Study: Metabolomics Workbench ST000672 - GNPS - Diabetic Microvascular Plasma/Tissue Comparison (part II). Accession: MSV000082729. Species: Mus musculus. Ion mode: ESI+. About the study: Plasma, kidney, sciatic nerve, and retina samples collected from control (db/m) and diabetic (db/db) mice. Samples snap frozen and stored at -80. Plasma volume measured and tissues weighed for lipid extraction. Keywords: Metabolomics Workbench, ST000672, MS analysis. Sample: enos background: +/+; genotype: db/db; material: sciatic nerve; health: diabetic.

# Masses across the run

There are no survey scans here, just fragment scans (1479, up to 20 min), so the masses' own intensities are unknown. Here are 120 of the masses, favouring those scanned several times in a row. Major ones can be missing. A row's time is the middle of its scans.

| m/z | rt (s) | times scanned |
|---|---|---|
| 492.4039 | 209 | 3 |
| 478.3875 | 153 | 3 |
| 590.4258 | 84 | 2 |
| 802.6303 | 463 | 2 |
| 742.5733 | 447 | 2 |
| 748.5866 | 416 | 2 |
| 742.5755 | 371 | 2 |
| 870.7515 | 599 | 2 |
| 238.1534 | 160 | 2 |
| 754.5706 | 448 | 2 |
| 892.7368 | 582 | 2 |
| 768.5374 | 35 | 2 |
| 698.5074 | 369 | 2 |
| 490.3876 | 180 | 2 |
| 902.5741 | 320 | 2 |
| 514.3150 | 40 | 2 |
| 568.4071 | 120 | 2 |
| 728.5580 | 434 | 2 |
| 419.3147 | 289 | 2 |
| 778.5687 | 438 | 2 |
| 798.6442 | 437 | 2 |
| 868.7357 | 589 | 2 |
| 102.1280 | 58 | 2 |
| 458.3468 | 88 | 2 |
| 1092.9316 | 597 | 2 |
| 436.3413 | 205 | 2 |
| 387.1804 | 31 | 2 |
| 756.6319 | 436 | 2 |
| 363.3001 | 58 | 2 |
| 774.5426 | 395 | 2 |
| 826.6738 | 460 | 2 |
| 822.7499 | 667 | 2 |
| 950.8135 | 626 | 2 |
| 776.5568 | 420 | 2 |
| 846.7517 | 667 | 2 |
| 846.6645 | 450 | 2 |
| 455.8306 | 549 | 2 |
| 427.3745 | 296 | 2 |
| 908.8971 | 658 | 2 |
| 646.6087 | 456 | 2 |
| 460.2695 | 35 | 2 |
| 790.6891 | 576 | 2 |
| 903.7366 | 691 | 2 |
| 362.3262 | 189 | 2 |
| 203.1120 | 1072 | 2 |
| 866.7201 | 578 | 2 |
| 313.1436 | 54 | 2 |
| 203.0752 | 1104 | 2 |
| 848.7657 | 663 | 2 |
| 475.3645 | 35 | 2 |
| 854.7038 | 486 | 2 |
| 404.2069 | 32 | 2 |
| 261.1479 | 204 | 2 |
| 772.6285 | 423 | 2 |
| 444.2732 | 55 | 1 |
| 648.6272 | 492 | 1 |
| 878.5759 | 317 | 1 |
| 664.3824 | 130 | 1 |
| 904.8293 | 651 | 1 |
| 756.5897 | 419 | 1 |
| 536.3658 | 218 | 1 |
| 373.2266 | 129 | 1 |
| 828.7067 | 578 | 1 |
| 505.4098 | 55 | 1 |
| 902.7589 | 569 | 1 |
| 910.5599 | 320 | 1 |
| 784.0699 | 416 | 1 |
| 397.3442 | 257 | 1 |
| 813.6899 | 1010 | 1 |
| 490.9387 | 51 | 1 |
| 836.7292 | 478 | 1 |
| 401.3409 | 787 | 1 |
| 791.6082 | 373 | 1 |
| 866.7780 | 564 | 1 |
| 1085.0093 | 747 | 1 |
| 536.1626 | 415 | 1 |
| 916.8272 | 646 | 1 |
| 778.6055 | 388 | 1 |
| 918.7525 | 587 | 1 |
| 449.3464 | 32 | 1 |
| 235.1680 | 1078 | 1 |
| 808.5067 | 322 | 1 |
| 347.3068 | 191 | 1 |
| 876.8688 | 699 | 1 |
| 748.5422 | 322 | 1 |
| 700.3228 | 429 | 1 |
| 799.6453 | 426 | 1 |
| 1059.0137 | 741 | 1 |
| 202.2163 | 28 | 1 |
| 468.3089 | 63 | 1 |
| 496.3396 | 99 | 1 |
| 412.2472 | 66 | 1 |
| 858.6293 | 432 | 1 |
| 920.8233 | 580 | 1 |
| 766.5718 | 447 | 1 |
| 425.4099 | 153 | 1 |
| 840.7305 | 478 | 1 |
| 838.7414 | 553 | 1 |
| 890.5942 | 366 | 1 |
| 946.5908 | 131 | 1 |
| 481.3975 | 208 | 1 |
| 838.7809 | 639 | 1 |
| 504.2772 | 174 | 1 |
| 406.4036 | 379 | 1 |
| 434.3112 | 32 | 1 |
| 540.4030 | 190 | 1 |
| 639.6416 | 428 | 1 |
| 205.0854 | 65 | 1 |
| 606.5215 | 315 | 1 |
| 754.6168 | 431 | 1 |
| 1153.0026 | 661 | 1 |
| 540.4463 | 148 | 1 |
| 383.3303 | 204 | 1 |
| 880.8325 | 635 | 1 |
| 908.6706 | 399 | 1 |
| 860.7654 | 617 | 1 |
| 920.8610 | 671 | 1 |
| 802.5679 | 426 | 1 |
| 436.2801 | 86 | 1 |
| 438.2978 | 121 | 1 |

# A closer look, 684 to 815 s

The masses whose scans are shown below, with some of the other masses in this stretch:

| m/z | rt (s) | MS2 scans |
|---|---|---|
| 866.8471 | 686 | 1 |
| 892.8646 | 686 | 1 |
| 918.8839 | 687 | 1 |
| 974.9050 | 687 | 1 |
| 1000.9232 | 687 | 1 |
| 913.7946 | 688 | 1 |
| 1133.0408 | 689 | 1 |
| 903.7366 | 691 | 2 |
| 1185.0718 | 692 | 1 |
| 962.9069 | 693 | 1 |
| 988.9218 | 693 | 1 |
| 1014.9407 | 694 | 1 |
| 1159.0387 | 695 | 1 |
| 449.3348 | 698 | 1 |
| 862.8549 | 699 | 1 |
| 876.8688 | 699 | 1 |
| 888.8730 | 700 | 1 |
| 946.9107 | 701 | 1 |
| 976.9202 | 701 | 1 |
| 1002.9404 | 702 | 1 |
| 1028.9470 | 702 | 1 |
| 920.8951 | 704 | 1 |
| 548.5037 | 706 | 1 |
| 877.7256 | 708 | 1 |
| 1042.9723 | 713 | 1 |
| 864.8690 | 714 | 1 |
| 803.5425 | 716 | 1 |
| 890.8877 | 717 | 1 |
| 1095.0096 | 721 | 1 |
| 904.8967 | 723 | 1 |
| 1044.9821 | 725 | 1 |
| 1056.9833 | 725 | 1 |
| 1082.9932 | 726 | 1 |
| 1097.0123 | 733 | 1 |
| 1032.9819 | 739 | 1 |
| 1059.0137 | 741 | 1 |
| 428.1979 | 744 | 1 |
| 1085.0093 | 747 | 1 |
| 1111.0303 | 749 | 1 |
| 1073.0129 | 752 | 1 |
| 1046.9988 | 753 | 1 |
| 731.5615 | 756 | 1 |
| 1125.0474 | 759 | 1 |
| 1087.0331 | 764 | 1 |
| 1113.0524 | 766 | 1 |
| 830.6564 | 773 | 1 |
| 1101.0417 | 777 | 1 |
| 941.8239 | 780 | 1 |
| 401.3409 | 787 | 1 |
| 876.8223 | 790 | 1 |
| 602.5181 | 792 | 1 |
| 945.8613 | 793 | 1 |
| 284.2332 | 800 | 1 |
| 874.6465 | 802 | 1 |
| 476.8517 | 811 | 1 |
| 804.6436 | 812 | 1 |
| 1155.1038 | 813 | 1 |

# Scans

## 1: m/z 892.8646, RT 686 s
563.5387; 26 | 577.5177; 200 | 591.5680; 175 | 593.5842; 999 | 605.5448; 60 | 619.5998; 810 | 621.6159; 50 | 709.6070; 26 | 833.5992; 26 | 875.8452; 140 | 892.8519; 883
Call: Ion formula probably C57H114NO5+.
Assigned peaks: m/z 591.5680 C39H75O3+ | m/z 593.5842 C39H77O3+ | m/z 619.5998 C41H79O3+ | m/z 621.6159 C41H81O3+ | m/z 875.8452 C57H111O5+ (loss of NH3)

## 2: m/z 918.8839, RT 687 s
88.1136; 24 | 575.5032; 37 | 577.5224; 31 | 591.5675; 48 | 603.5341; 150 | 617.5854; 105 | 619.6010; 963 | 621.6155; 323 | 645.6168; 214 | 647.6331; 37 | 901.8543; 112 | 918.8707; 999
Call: Ion formula probably C59H116NO5+.
Assigned peaks: m/z 617.5854 C41H77O3+ | m/z 619.6010 C41H79O3+ | m/z 621.6155 C41H81O3+ | m/z 645.6168 C43H81O3+ | m/z 901.8543 C59H113O5+ (loss of NH3)

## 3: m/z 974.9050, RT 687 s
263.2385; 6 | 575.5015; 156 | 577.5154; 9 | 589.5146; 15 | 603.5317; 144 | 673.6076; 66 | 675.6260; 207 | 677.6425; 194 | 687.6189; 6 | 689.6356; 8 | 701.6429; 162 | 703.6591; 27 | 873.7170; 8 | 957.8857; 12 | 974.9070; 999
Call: [M+NH4]+ of TG 59:2, C62H116O6 (rule-based lipid annotation).
Assigned peaks: m/z 575.5015 C37H67O4+ | m/z 603.5317 C39H71O4+ | m/z 675.6260 C44H83O4+ | m/z 677.6425 C44H85O4+ | m/z 701.6429 C46H85O4+ | m/z 703.6591 C46H87O4+ | m/z 957.8857 C62H117O6+ (loss of NH3) | m/z 974.9070 C62H120NO6+ precursor

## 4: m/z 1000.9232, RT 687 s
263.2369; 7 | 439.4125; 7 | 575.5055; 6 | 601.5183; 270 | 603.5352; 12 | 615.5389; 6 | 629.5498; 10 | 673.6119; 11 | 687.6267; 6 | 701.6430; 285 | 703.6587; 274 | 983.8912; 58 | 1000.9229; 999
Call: The ion is C64H122NO6+. Likely class: Glycerolipids.
Assigned peaks: m/z 601.5183 C39H69O4+ | m/z 603.5352 C39H71O4+ | m/z 701.6430 C46H85O4+ | m/z 703.6587 C46H87O4+ | m/z 1000.9229 C64H122NO6+ precursor

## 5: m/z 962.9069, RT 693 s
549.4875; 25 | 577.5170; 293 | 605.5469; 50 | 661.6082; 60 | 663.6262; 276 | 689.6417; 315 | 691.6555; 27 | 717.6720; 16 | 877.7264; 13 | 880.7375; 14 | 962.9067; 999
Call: [M+NH4]+ of TG 58:1, C61H116O6 (rule-based lipid annotation).
Assigned peaks: m/z 549.4875 C35H65O4+ | m/z 577.5170 C37H69O4+ | m/z 605.5469 C39H73O4+ | m/z 663.6262 C43H83O4+ | m/z 689.6417 C45H85O4+ | m/z 717.6720 C47H89O4+ | m/z 962.9067 C61H120NO6+ precursor

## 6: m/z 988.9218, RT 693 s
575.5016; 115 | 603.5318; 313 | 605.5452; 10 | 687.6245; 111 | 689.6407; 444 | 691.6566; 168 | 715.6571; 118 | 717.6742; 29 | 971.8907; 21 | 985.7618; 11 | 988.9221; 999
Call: Level 3: TG 60:2 | C63H118O6 | [M+NH4]+.
Assigned peaks: m/z 575.5016 C37H67O4+ | m/z 603.5318 C39H71O4+ | m/z 689.6407 C45H85O4+ | m/z 691.6566 C45H87O4+ | m/z 715.6571 C47H87O4+ | m/z 717.6742 C47H89O4+ | m/z 988.9221 C63H122NO6+ precursor

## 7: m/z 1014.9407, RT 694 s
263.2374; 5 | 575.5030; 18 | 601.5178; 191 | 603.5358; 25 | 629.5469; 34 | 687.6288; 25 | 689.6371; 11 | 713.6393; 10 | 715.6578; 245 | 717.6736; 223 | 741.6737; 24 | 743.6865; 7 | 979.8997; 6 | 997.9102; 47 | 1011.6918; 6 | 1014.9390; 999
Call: [M+NH4]+ of TG 62:3, C65H120O6 (rule-based lipid annotation).
Assigned peaks: m/z 575.5030 C37H67O4+ | m/z 601.5178 C39H69O4+ | m/z 603.5358 C39H71O4+ | m/z 629.5469 C41H73O4+ | m/z 687.6288 C45H83O4+ | m/z 715.6578 C47H87O4+ | m/z 717.6736 C47H89O4+ | m/z 741.6737 C49H89O4+ | m/z 997.9102 C65H121O6+ (loss of NH3) | m/z 1014.9390 C65H124NO6+ precursor

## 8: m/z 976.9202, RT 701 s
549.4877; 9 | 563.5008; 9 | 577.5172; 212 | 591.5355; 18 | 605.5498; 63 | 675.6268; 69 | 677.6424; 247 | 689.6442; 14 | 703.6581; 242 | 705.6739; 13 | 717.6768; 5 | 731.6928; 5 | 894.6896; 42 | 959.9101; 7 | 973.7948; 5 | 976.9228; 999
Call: Lipid: TG 59:1 (C62H118O6, [M+NH4]+).
Assigned peaks: m/z 577.5172 C37H69O4+ | m/z 591.5355 C38H71O4+ | m/z 605.5498 C39H73O4+ | m/z 675.6268 C44H83O4+ | m/z 677.6424 C44H85O4+ | m/z 689.6442 C45H85O4+ | m/z 703.6581 C46H87O4+ | m/z 705.6739 C46H89O4+ | m/z 976.9228 C62H122NO6+ precursor

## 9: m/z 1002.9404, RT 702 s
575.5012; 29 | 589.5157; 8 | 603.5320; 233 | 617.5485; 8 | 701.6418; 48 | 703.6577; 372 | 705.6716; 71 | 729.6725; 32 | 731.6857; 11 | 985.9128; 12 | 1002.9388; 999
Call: [M+NH4]+ of TG 61:2, C64H120O6 (rule-based lipid annotation).
Assigned peaks: m/z 575.5012 C37H67O4+ | m/z 603.5320 C39H71O4+ | m/z 701.6418 C46H85O4+ | m/z 703.6577 C46H87O4+ | m/z 705.6716 C46H89O4+ | m/z 729.6725 C48H89O4+ | m/z 1002.9388 C64H124NO6+ precursor

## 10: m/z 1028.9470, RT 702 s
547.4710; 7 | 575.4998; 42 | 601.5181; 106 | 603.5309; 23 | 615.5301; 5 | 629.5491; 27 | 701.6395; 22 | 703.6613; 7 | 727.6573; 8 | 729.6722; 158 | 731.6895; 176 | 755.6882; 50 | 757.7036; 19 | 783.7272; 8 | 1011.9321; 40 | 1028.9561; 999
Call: C66H126NO6+; most likely C66H122O6 as [M+NH4]+. No structure assigned. Likely class: Glycerolipids.
Assigned peaks: m/z 601.5181 C39H69O4+ | m/z 629.5491 C41H73O4+ | m/z 703.6613 C46H87O4+ | m/z 727.6573 C48H87O4+ | m/z 729.6722 C48H89O4+ | m/z 731.6895 C48H91O4+ | m/z 755.6882 C50H91O4+ | m/z 757.7036 C50H93O4+ | m/z 783.7272 C52H95O4+ | m/z 1011.9321 C66H123O6+ (loss of NH3) | m/z 1028.9561 C66H126NO6+ precursor

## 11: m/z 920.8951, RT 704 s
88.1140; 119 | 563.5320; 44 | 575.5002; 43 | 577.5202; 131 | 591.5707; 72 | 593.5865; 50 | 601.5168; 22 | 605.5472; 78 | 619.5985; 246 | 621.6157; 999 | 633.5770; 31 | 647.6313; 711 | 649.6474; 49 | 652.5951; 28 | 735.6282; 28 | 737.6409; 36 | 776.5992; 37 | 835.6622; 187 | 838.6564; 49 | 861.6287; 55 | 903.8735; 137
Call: C59H118NO5+; most likely C59H114O5 as [M+NH4]+. No structure assigned. Likely class: Glycerolipids. This scan alone may not settle the call.
Assigned peaks: m/z 591.5707 C39H75O3+ | m/z 593.5865 C39H77O3+ | m/z 621.6157 C41H81O3+ | m/z 647.6313 C43H83O3+ | m/z 649.6474 C43H85O3+ | m/z 903.8735 C59H115O5+ (loss of NH3)

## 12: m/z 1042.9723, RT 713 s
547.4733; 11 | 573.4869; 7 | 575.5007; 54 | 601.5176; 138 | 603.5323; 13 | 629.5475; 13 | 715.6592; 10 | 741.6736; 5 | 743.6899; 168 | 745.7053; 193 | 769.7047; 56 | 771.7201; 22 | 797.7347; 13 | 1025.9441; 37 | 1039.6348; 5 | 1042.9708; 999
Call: Ion formula probably C67H128NO6+.
Assigned peaks: m/z 575.5007 C37H67O4+ | m/z 601.5176 C39H69O4+ | m/z 603.5323 C39H71O4+ | m/z 629.5475 C41H73O4+ | m/z 715.6592 C47H87O4+ | m/z 743.6899 C49H91O4+ | m/z 745.7053 C49H93O4+ | m/z 769.7047 C51H93O4+ | m/z 771.7201 C51H95O4+ | m/z 797.7347 C53H97O4+ | m/z 1025.9441 C67H125O6+ (loss of NH3) | m/z 1042.9708 C67H128NO6+ precursor

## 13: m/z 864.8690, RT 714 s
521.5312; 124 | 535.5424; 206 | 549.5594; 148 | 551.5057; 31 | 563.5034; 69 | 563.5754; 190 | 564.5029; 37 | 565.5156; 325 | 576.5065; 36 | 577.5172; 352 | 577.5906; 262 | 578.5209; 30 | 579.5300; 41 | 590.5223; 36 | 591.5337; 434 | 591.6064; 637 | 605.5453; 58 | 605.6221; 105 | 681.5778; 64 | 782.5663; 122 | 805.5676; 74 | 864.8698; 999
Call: Ion formula probably C56H114NO4+.
Assigned peaks: m/z 521.5312 C35H69O2+ | m/z 535.5424 C36H71O2+ | m/z 549.5594 C37H73O2+ | m/z 563.5754 C38H75O2+ | m/z 577.5906 C39H77O2+ | m/z 591.6064 C40H79O2+ | m/z 605.6221 C41H81O2+ | m/z 864.8698 C56H114NO4+ precursor

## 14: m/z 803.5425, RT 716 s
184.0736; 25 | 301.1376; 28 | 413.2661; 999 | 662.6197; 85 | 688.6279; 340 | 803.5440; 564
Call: The ion is C48H76NaO8+.
Assigned peaks: m/z 413.2661 C24H38NaO4+ | m/z 803.5440 C48H76NaO8+ precursor

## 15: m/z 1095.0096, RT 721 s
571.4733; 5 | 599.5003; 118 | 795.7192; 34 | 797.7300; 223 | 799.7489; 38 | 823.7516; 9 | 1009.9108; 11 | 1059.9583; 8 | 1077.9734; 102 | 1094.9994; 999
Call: The ion is C71H132NO6+. Likely class: Glycerolipids.
Assigned peaks: m/z 795.7192 C53H95O4+ | m/z 797.7300 C52H95NO4+• | m/z 823.7516 C55H99O4+ | m/z 1009.9108 C66H121O6+ (loss of C5H11N) | m/z 1077.9734 C71H129O6+ (loss of NH3) | m/z 1094.9994 C71H132NO6+ precursor

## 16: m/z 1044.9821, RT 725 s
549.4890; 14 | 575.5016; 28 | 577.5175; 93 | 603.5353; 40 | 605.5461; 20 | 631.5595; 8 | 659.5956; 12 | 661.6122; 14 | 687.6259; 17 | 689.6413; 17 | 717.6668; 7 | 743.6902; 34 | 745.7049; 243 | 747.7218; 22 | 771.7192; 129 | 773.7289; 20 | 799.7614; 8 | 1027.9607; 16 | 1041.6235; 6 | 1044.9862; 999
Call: Ion formula probably C67H130NO6+.
Assigned peaks: m/z 575.5016 C37H67O4+ | m/z 577.5175 C37H69O4+ | m/z 603.5353 C39H71O4+ | m/z 659.5956 C43H79O4+ | m/z 661.6122 C43H81O4+ | m/z 687.6259 C45H83O4+ | m/z 689.6413 C45H85O4+ | m/z 743.6902 C49H91O4+ | m/z 745.7049 C49H93O4+ | m/z 747.7218 C49H95O4+ | m/z 771.7192 C51H95O4+ | m/z 1027.9607 C67H127O6+ (loss of NH3) | m/z 1044.9862 C67H130NO6+ precursor

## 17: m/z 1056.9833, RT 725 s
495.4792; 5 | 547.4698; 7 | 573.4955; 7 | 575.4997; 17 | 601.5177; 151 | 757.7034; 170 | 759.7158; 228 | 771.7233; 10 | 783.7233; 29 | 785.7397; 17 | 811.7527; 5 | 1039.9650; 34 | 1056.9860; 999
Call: The ion is C68H130NO6+. Likely class: Glycerolipids.
Assigned peaks: m/z 601.5177 C39H69O4+ | m/z 757.7034 C50H93O4+ | m/z 759.7158 C49H93NO4+• | m/z 771.7233 C51H95O4+ | m/z 783.7233 C52H95O4+ | m/z 785.7397 C52H97O4+ | m/z 1039.9650 C68H127O6+ (loss of NH3) | m/z 1056.9860 C68H130NO6+ precursor

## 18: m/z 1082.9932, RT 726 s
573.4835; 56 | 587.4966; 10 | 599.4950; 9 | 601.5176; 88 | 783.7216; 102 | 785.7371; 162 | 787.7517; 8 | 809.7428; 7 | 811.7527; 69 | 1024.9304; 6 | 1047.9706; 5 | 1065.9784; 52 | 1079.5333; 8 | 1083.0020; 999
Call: Ion formula probably C70H132NO6+.
Assigned peaks: m/z 601.5176 C39H69O4+ | m/z 783.7216 C52H95O4+ | m/z 785.7371 C52H97O4+ | m/z 787.7517 C52H99O4+ | m/z 809.7428 C54H97O4+ | m/z 811.7527 C54H99O4+ | m/z 1065.9784 C70H129O6+ (loss of NH3) | m/z 1083.0020 C70H132NO6+ precursor

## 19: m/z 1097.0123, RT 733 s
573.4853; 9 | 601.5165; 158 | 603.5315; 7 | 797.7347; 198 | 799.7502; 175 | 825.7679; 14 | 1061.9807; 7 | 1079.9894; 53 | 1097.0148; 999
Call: C71H134NO6+; most likely C71H130O6 as [M+NH4]+. No structure assigned.
Assigned peaks: m/z 797.7347 C53H97O4+ | m/z 799.7502 C53H99O4+ | m/z 825.7679 C55H101O4+ | m/z 1079.9894 C71H131O6+ (loss of NH3) | m/z 1097.0148 C71H134NO6+ precursor

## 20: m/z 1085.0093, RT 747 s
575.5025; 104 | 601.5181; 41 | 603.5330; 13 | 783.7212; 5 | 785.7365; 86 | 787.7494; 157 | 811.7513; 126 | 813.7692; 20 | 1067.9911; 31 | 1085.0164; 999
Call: Ion formula probably C70H134NO6+.
Assigned peaks: m/z 601.5181 C39H69O4+ | m/z 603.5330 C39H71O4+ | m/z 785.7365 C52H97O4+ | m/z 787.7494 C52H99O4+ | m/z 811.7513 C54H99O4+ | m/z 813.7692 C54H101O4+ | m/z 1067.9911 C70H131O6+ (loss of NH3) | m/z 1085.0164 C70H134NO6+ precursor

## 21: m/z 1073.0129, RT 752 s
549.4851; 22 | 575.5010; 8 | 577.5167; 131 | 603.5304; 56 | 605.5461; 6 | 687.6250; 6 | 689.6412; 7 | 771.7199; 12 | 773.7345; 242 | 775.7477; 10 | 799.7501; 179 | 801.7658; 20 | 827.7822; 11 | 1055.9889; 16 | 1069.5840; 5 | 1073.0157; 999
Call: Ion formula probably C69H134NO6+.
Assigned peaks: m/z 771.7199 C51H95O4+ | m/z 773.7345 C51H97O4+ | m/z 799.7501 C53H99O4+ | m/z 801.7658 C53H101O4+ | m/z 827.7822 C55H103O4+ | m/z 1055.9889 C69H131O6+ (loss of NH3) | m/z 1073.0157 C69H134NO6+ precursor

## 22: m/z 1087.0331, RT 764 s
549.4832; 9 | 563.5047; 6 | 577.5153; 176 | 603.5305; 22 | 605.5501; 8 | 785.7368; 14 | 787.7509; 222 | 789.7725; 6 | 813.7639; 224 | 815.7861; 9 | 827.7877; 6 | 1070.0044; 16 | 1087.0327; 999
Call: The ion is C70H136NO6+. This scan alone may not settle the call.

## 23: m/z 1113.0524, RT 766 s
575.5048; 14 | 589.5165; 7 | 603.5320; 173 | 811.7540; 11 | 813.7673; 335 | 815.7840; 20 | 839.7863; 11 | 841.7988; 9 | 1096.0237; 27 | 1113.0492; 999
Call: C72H138NO6+; most likely C72H134O6 as [M+NH4]+. No structure assigned. Likely class: Glycerolipids.
Assigned peaks: m/z 813.7673 C54H101O4+ | m/z 815.7840 C54H103O4+ | m/z 1096.0237 C72H135O6+ (loss of NH3) | m/z 1113.0492 C72H138NO6+ precursor

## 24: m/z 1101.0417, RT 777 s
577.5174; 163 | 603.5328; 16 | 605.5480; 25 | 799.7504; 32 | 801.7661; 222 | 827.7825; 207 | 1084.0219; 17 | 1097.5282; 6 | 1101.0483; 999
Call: Ion formula probably C71H138NO6+.
Assigned peaks: m/z 799.7504 C53H99O4+ | m/z 801.7661 C53H101O4+ | m/z 827.7825 C55H103O4+ | m/z 1084.0219 C71H135O6+ (loss of NH3) | m/z 1101.0483 C71H138NO6+ precursor

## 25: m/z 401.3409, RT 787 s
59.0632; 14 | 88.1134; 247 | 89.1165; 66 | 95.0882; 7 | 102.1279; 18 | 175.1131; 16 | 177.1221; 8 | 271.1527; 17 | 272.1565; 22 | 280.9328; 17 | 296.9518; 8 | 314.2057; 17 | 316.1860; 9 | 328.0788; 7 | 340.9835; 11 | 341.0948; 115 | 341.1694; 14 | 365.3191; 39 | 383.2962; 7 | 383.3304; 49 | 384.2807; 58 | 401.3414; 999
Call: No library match. No confident formula. Neutral losses: H2O to 383.3304. Small ions: 102.1279 C6H16N+.

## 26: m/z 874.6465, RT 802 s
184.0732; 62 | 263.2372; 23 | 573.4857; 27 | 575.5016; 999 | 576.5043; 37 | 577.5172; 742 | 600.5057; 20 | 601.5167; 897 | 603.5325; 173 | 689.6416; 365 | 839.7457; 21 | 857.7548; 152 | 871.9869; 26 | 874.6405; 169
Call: PS 42:1, C48H92NO10P, [M+H]+; phosphatidylserine by its class-specific fragments. Sum composition; the individual chains are not resolved.
Assigned peaks: m/z 575.5016 C37H67O4+ | m/z 577.5172 C37H69O4+ | m/z 601.5167 C39H69O4+ | m/z 603.5325 C39H71O4+

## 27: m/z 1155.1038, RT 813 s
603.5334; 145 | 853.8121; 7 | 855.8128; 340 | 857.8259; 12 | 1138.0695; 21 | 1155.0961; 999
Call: C75H144NO6+; most likely C75H140O6 as [M+NH4]+. No structure assigned. Likely class: Glycerolipids.
Assigned peaks: m/z 855.8128 C57H107O4+ | m/z 1138.0695 C75H141O6+ (loss of NH3) | m/z 1155.0961 C75H144NO6+ precursor

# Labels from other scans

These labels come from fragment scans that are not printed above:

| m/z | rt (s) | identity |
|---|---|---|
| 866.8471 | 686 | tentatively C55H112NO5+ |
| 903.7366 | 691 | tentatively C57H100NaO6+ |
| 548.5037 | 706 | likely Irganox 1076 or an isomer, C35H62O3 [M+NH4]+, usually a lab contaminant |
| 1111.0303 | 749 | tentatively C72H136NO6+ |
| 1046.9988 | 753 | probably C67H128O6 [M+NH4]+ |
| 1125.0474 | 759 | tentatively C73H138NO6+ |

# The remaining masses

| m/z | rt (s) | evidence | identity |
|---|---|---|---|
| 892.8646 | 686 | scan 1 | tentatively C57H114NO5+ |
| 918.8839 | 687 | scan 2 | tentatively C59H116NO5+ |
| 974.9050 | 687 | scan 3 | TG 59:2, C62H116O6 [M+NH4]+ |
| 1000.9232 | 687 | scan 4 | C64H122NO6+ |
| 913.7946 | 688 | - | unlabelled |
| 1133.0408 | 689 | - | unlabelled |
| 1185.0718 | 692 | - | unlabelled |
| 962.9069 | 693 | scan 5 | TG 58:1, C61H116O6 [M+NH4]+ |
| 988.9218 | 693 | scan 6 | TG 60:2, C63H118O6 [M+NH4]+ |
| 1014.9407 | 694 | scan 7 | TG 62:3, C65H120O6 [M+NH4]+ |
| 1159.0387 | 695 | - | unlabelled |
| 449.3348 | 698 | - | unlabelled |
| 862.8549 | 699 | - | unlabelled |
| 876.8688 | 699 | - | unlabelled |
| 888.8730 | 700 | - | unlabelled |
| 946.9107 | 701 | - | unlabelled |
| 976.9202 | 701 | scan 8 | TG 59:1, C62H118O6 [M+NH4]+ |
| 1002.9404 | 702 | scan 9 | TG 61:2, C64H120O6 [M+NH4]+ |
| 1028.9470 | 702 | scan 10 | probably C66H122O6 [M+NH4]+ |
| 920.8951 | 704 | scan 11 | probably C59H114O5 [M+NH4]+ |
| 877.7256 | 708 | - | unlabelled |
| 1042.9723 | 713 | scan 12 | tentatively C67H128NO6+ |
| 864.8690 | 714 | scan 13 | tentatively C56H114NO4+ |
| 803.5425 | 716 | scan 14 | C48H76NaO8+ |
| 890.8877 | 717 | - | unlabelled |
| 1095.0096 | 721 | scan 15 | C71H132NO6+ |
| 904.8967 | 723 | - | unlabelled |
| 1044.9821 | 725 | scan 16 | tentatively C67H130NO6+ |
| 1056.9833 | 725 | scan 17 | C68H130NO6+ |
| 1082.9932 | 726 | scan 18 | tentatively C70H132NO6+ |
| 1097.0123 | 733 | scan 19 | probably C71H130O6 [M+NH4]+ |
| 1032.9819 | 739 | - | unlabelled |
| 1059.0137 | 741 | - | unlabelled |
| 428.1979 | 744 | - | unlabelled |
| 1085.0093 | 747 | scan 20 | tentatively C70H134NO6+ |
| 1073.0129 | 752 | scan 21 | tentatively C69H134NO6+ |
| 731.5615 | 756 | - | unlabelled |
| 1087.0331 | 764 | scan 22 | probably C70H136NO6+ |
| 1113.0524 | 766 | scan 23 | probably C72H134O6 [M+NH4]+ |
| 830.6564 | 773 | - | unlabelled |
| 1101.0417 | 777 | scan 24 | tentatively C71H138NO6+ |
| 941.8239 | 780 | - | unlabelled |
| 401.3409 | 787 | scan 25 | unlabelled |
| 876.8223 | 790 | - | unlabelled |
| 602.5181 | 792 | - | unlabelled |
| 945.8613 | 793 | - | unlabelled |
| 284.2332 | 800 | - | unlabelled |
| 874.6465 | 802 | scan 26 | PS 42:1, C48H92NO10P [M+H]+ |
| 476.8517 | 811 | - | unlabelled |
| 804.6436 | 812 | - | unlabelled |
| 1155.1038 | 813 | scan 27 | probably C75H140O6 [M+NH4]+ |